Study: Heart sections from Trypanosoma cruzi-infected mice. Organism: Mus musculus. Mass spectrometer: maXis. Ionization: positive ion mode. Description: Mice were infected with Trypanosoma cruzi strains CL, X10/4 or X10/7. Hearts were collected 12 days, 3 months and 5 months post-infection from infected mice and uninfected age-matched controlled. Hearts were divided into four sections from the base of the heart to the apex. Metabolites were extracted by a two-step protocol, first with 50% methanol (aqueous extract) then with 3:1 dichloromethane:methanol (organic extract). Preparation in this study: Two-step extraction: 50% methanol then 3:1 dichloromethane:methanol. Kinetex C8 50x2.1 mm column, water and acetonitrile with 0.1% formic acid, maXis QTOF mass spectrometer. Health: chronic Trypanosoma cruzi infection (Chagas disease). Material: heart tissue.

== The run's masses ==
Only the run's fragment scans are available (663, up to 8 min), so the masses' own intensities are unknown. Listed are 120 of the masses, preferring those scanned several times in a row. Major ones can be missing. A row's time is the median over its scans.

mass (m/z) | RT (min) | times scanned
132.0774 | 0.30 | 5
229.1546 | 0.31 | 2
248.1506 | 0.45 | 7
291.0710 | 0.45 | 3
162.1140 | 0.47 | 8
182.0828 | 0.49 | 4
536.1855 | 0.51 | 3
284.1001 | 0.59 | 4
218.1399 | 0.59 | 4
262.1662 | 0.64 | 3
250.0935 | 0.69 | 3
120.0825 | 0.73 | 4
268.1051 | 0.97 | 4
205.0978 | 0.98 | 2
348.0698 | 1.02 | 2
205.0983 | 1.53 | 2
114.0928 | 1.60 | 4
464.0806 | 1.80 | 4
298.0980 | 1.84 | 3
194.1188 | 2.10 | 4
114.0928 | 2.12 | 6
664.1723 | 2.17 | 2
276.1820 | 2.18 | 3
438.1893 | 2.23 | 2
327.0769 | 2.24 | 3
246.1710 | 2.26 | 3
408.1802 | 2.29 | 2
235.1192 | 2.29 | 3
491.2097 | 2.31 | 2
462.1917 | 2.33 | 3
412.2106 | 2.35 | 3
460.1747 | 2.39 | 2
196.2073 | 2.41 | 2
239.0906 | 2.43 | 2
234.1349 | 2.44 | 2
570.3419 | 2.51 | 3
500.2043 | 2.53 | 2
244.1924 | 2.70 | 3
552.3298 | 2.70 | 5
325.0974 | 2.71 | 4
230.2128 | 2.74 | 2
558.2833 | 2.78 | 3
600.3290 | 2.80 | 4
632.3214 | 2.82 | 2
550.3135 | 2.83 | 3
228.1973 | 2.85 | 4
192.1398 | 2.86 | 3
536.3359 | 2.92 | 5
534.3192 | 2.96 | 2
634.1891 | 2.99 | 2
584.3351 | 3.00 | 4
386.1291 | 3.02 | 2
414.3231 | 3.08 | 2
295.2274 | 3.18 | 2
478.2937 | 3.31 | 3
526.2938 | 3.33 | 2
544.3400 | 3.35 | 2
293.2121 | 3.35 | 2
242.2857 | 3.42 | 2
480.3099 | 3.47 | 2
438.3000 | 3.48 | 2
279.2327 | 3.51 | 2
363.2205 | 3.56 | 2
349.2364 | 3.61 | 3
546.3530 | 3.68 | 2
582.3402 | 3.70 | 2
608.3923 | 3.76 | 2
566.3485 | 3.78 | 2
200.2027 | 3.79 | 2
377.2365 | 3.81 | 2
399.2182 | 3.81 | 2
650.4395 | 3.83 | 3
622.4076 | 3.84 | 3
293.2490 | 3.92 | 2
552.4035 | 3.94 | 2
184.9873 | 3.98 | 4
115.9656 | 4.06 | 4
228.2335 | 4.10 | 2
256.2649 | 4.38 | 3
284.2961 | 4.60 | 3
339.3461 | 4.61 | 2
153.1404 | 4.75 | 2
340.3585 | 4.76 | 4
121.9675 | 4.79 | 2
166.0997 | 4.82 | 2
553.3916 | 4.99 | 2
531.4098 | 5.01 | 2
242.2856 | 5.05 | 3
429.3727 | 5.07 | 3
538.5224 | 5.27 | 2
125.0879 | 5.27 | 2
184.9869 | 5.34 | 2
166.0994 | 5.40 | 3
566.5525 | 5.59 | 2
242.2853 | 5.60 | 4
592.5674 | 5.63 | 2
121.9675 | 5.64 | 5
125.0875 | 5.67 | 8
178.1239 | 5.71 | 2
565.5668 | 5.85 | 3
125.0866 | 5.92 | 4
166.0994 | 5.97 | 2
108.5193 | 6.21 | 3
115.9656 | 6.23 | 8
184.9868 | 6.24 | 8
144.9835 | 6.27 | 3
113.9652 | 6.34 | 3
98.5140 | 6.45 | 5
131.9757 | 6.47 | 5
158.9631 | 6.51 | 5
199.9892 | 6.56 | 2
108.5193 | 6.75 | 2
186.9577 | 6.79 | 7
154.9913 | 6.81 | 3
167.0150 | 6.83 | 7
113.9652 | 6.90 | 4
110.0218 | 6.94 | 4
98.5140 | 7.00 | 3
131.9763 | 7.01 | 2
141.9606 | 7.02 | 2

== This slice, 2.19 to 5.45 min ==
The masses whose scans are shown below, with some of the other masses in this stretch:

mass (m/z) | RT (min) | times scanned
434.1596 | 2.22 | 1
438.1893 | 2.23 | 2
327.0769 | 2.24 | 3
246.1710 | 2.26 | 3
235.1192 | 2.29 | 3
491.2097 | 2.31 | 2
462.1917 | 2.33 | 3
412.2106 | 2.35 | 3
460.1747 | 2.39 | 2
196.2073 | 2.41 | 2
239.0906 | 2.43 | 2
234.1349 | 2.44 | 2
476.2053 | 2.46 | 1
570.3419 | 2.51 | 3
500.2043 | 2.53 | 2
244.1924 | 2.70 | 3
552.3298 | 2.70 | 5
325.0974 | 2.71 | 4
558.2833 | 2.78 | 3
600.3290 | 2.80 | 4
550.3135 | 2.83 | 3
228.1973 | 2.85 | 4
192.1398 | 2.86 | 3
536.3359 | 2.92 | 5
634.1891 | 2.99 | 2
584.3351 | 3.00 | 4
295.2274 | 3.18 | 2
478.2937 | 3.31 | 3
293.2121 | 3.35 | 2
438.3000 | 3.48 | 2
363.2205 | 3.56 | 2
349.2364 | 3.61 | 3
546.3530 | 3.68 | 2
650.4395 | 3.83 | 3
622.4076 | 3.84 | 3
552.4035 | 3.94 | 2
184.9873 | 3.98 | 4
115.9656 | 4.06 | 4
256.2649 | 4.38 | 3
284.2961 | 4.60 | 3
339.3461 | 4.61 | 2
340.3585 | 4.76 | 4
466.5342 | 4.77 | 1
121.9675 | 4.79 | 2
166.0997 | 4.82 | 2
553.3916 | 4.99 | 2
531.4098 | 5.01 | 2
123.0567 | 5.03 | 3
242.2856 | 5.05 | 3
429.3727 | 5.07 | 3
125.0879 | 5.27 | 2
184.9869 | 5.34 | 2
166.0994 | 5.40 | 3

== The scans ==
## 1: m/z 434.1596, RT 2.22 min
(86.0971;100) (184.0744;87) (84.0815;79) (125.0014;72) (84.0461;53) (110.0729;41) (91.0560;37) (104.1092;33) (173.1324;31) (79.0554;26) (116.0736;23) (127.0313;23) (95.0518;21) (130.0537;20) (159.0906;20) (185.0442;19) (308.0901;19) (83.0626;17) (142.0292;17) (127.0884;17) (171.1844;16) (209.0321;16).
Low-mass fragments fit 104.1092 C5H14NO+, 91.0560 C7H7+, 86.0971 C5H12N+, 84.0815 C5H10N+, 84.0461 C4H6NO+, 83.0626 C4H7N2+, 79.0554 C6H7+. Often a marker: 104.1092 (choline), 91.0560 (benzyl or tropylium), 84.0815 (lysine or pipecolate immonium); isomers are possible.

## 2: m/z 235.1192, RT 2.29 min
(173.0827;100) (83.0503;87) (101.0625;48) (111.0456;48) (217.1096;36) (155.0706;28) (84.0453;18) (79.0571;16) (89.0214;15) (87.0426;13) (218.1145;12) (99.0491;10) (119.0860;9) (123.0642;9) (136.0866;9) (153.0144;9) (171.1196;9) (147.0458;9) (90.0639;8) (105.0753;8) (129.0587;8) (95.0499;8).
[M+H]+ of C10H18O6; best candidate, uncertain: bis(2-hydroxyethyl) hexanedioate, O=C(CCCCC(=O)OCCO)OCCO. Class: Fatty Acyls.
Peaks: m/z 83.0503 C5H7O+; m/z 95.0499 C6H7O+; m/z 111.0456 C6H7O2+; m/z 119.0860 C9H11+; m/z 147.0458 C9H7O2+; m/z 173.0827 C8H13O4+ (C2H6O2 lost); m/z 217.1096 C10H17O5+ (H2O lost)
Candidates for C10H18O6 [M+H]+, with the chance of each: bis(2-hydroxyethyl) hexanedioate, O=C(CCCCC(=O)OCCO)OCCO: 0.66; none of these: 0.34

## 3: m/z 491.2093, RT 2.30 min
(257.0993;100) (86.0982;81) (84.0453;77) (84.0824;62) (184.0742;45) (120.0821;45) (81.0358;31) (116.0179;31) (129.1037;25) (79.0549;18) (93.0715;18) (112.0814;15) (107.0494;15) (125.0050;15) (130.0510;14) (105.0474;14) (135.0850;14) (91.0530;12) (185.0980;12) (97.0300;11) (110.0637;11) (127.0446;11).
Comes out with scan 2, and together they fit one molecule, C10H18O6, as [M+H]+ there and [2M+Na]+ here. Going by this scan only: Low-mass fragments fit 130.0510 C5H8NO3+, 120.0821 C8H10N+, 93.0715 C7H9+, 86.0982 C5H12N+, 84.0824 C5H10N+, 84.0453 C4H6NO+, 79.0549 C6H7+. Often a marker: 120.0821 (phenylalanine immonium), 84.0824 (lysine or pipecolate immonium), 84.0453 (glutamate or glutamine fragment); isomers are possible.

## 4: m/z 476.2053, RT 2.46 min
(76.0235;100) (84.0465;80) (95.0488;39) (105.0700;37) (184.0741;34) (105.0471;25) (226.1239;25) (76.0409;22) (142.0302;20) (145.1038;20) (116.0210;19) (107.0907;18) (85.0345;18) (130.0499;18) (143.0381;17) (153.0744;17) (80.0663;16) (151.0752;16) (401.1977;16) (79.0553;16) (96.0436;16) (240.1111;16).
Low-mass fragments fit 145.1038 C11H13+, 84.0465 C4H6NO+, 79.0553 C6H7+, 76.0409 C2H6NO2+. Often a marker: 84.0465 (glutamate or glutamine fragment); isomers are possible.

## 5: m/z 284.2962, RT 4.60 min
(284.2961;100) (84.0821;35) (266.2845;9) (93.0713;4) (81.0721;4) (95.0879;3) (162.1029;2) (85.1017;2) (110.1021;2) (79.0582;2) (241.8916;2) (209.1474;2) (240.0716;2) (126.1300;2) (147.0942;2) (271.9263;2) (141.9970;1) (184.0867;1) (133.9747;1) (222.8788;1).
Likely formula C18H37NO ([M+H]+, ion C18H38NO+).
Peaks: m/z 81.0721 C6H9+; m/z 84.0821 C5H10N+; m/z 85.1017 C6H13+; m/z 93.0713 C7H9+; m/z 126.1300 C8H16N+; m/z 284.2961 precursor

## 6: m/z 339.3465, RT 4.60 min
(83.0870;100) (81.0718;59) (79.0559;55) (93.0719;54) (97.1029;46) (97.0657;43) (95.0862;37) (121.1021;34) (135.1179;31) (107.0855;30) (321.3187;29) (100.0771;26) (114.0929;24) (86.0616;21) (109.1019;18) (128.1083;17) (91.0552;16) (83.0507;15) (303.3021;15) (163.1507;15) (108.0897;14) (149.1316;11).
Tentatively the lipid FA 22:1 amide (C22H43NO, [M+H]+). What was isolated is the M+1 isotope of that ion.

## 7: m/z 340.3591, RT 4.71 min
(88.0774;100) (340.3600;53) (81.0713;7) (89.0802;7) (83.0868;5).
Likely formula C22H45NO ([M+H]+, ion C22H46NO+). This scan alone may not settle the call.
Peaks: m/z 81.0713 C6H9+; m/z 83.0868 C6H11+; m/z 88.0774 C4H10NO+; m/z 340.3600 precursor
Candidates for C22H45NO [M+H]+, with the chance of each: 4-octadecylmorpholine, CCCCCCCCCCCCCCCCCCN1CCOCC1: 0.13; none of these: 0.87

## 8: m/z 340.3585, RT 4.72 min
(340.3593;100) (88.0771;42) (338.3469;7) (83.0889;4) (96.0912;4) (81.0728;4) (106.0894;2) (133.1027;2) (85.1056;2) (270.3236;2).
Likely formula C22H45NO ([M+H]+, ion C22H46NO+). This scan alone may not settle the call.
Peaks: m/z 88.0771 C4H10NO+; m/z 340.3593 precursor
Candidates for C22H45NO [M+H]+, with the chance of each: N-octadecylbutanamide, CCCCCCCCCCCCCCCCCCNC(=O)CCC: 0.10; 4-octadecylmorpholine, CCCCCCCCCCCCCCCCCCN1CCOCC1: 0.05; 2-methyl-N-octadecylpropanamide, CCCCCCCCCCCCCCCCCCNC(=O)C(C)C: 0.03; none of these: 0.82

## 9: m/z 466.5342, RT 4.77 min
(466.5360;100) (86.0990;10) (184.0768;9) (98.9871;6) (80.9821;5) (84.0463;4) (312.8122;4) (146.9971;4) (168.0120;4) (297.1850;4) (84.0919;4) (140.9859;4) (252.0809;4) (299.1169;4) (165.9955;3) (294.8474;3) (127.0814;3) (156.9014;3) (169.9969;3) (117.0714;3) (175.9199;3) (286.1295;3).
Low-mass fragments fit 117.0714 C9H9+, 84.0463 C4H6NO+. Often a marker: 84.0463 (glutamate or glutamine fragment); isomers are possible.

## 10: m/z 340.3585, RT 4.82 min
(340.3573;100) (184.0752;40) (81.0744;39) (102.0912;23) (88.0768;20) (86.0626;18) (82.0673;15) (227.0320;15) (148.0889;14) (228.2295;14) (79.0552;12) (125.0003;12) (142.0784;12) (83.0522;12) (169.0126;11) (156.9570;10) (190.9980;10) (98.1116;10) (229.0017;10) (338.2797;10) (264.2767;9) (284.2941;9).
Low-mass fragments fit 88.0768 C4H10NO+, 82.0673 C5H8N+, 79.0552 C6H7+.

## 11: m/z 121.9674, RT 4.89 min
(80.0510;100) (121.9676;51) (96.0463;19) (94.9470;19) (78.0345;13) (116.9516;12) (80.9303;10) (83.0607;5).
Likely inorganic or metal-containing ion. This scan alone may not settle the call.

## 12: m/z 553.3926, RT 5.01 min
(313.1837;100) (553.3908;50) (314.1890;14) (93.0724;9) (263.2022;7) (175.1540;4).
Tentative composition C30H58NaO5S+. This scan alone may not settle the call.
Peaks: m/z 175.1540 C10H23S+; m/z 313.1837 C15H30NaO3S+; m/z 553.3908 precursor
Candidates for C30H58O5S [M+Na]+, with the chance of each: Didodecyl 3,3'-sulphinylbispropionate, CCCCCCCCCCCCOC(=O)CC[S+]([O-])CCC(=O)OCCCCCCCCCCCC: 0.24; none of these: 0.76

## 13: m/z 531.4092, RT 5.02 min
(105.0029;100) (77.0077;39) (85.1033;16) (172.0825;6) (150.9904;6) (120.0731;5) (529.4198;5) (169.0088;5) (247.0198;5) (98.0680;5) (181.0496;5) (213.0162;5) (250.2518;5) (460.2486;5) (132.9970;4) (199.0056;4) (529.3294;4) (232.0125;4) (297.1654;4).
Tentative composition C30H59O5S+.
Peaks: m/z 77.0077 C2H5OS+; m/z 85.1033 C6H13+; m/z 105.0029 C3H5O2S+; m/z 132.9970 C4H5O3S+
Candidates for C30H58O5S [M+H]+, with the chance of each: Didodecyl 3,3'-sulphinylbispropionate, CCCCCCCCCCCCOC(=O)CC[S+]([O-])CCC(=O)OCCCCCCCCCCCC: 0.39; CCCCCCCCCCCCOC(=O)CCSCC(O)C(=O)OCCCCCCCCCCCC: 0.04; none of these: 0.57

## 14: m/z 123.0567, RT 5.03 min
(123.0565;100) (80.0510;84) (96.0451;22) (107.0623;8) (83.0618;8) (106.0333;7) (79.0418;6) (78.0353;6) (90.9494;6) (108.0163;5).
Likely Nicotinamide, NC(=O)c1cccnc1 or a close isomer (C6H6N2O, [M+H]+). Class: Pyridines and derivatives.
Peaks: m/z 78.0353 C5H4N+ (CH3NO lost); m/z 80.0510 C5H6N+ (HNCO lost); m/z 96.0451 C5H6NO+ (HCN lost); m/z 123.0565 precursor
Candidates for C6H6N2O [M+H]+, with the chance of each: Nicotinamide, NC(=O)c1cccnc1: 0.44; none of these: 0.56

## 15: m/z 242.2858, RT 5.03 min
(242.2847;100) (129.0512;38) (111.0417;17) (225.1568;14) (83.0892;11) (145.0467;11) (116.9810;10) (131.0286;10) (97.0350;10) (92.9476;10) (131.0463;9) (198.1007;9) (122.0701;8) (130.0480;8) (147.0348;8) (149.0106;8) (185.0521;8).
Tentative composition C16H36N+. This scan alone may not settle the call.

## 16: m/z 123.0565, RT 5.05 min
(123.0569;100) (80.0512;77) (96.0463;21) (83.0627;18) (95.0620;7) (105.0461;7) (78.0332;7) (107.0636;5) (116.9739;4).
[M+H]+ of C6H6N2O, probably Nicotinamide, NC(=O)c1cccnc1. Class: Pyridines and derivatives. This scan alone may not settle the call.
Peaks: m/z 80.0512 C5H6N+ (HNCO lost); m/z 95.0620 C5H7N2+ (CO lost); m/z 96.0463 C5H6NO+ (HCN lost); m/z 105.0461 C6H5N2+ (H2O lost); m/z 123.0569 precursor
Candidates for C6H6N2O [M+H]+, with the chance of each: Nicotinamide, NC(=O)c1cccnc1: 0.78; none of these: 0.22

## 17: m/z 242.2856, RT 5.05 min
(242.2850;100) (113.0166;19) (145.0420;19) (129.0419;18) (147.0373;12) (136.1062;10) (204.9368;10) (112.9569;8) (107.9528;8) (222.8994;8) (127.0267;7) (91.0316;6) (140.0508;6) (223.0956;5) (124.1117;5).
Tentative composition C16H36N+. This scan alone may not settle the call.

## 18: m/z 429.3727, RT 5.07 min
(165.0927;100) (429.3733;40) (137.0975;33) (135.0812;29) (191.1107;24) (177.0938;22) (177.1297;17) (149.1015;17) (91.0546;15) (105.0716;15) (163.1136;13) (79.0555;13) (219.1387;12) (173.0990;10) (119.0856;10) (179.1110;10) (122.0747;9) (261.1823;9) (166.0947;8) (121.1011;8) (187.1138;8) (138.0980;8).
Tentative composition C29H49O2+. Class: Prenol lipids.
Peaks: m/z 79.0555 C6H7+; m/z 91.0546 C7H7+; m/z 105.0716 C8H9+; m/z 119.0856 C9H11+; m/z 135.0812 C9H11O+; m/z 137.0975 C9H13O+; m/z 163.1136 C11H15O+; m/z 165.0927 C10H13O2+; m/z 173.0990 C12H13O+; m/z 177.0938 C11H13O2+; m/z 177.1297 C12H17O+; m/z 187.1138 C13H15O+; m/z 219.1387 C14H19O2+; m/z 429.3733 precursor

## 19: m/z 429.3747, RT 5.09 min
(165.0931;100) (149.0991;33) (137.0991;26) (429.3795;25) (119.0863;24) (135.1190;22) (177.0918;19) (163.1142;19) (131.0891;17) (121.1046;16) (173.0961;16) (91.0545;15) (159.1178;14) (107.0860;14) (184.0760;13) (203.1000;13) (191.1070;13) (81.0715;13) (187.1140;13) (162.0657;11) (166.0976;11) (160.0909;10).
Tentative composition C29H49O2+.
Peaks: m/z 81.0715 C6H9+; m/z 91.0545 C7H7+; m/z 107.0860 C8H11+; m/z 119.0863 C9H11+; m/z 135.1190 C10H15+; m/z 159.1178 C12H15+; m/z 163.1142 C11H15O+; m/z 165.0931 C10H13O2+; m/z 177.0918 C11H13O2+; m/z 187.1140 C13H15O+; m/z 429.3795 precursor

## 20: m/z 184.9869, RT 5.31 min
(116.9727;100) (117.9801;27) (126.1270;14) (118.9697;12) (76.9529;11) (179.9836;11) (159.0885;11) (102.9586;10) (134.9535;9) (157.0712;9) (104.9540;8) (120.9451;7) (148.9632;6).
Likely inorganic or metal-containing ion. This scan alone may not settle the call.

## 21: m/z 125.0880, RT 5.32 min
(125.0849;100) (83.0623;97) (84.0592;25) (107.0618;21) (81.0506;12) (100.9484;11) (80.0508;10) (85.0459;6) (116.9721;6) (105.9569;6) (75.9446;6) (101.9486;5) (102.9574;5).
Unassigned.

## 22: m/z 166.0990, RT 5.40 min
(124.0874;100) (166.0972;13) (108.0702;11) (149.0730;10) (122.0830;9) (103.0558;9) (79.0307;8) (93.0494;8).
Precursor loses NH3 to 149.0730. Formula candidates: C8H12N3O+, score 0.74. If right, neutral C8H11N3O, [M+H]+. Under C8H12N3O+: fragments: 149.0730 C8H9N2O+, 124.0874 C6H10N3+, 79.0307 C4H3N2+.

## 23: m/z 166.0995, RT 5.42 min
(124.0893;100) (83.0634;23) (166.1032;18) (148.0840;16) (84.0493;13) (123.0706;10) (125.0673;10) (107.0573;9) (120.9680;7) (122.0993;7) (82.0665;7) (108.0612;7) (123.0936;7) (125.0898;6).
Precursor loses C2H2O to 124.0893. Low-mass fragments fit 123.0936 C7H11N2+, 82.0665 C5H8N+.

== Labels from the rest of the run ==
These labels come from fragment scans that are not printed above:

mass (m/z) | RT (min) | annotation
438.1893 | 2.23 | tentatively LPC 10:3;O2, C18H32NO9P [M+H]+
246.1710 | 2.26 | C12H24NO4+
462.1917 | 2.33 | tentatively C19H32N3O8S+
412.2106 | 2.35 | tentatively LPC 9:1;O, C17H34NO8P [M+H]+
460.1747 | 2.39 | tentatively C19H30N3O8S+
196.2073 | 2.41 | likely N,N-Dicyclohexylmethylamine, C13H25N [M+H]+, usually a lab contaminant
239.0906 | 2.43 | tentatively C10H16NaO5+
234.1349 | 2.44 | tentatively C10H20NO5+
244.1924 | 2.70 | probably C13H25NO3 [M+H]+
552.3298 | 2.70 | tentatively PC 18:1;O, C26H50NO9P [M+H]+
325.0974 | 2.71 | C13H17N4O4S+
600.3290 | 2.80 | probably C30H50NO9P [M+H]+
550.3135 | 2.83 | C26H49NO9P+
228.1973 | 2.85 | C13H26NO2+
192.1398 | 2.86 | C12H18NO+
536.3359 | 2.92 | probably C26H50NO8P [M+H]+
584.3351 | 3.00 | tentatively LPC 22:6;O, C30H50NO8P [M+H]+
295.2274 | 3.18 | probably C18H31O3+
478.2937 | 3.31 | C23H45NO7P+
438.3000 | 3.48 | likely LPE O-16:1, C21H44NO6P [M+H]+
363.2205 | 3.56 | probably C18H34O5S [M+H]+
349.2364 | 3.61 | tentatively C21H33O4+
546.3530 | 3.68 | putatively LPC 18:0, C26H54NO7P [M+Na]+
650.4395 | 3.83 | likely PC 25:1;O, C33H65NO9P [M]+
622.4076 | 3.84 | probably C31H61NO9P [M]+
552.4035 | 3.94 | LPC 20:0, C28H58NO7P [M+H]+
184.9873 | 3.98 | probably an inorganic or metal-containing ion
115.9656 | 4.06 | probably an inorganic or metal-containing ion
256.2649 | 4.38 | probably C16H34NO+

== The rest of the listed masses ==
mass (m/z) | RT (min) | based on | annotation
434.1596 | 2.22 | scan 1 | not assigned
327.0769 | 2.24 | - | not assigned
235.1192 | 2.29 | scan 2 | tentatively bis(2-hydroxyethyl) hexanedioate, C10H18O6 [M+H]+, usually a lab contaminant
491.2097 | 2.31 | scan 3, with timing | probably [2M+Na]+ of the molecule that gives 235.1192 (tentatively bis(2-hydroxyethyl) hexanedioate), usually a lab contaminant
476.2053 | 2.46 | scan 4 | not assigned
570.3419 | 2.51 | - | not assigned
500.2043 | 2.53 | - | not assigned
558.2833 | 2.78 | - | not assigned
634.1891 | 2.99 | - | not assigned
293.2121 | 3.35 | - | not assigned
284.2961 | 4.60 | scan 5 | probably C18H37NO [M+H]+
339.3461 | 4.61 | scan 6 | perhaps an isotope peak of C22H44NO+
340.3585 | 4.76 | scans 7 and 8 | probably C22H45NO [M+H]+
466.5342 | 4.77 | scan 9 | not assigned
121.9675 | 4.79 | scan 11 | probably an inorganic or metal-containing ion
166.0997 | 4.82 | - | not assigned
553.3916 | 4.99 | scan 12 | tentatively C30H58NaO5S+
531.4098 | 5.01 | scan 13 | tentatively C30H59O5S+
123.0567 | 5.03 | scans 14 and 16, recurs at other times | likely Nicotinamide or an isomer, C6H6N2O [M+H]+ (perhaps background, or a peak's tail)
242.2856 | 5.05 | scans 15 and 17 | tentatively C16H36N+
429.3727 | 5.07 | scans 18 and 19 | tentatively C29H49O2+
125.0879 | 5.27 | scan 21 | not assigned
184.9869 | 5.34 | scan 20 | probably an inorganic or metal-containing ion
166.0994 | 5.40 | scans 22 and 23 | not assigned

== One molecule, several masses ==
- At 2.29 min, 2 masses probably come from one molecule, tentatively bis(2-hydroxyethyl) hexanedioate (C10H18O6), usually a lab contaminant: 235.1192 [M+H]+ and 491.2097 [2M+Na]+.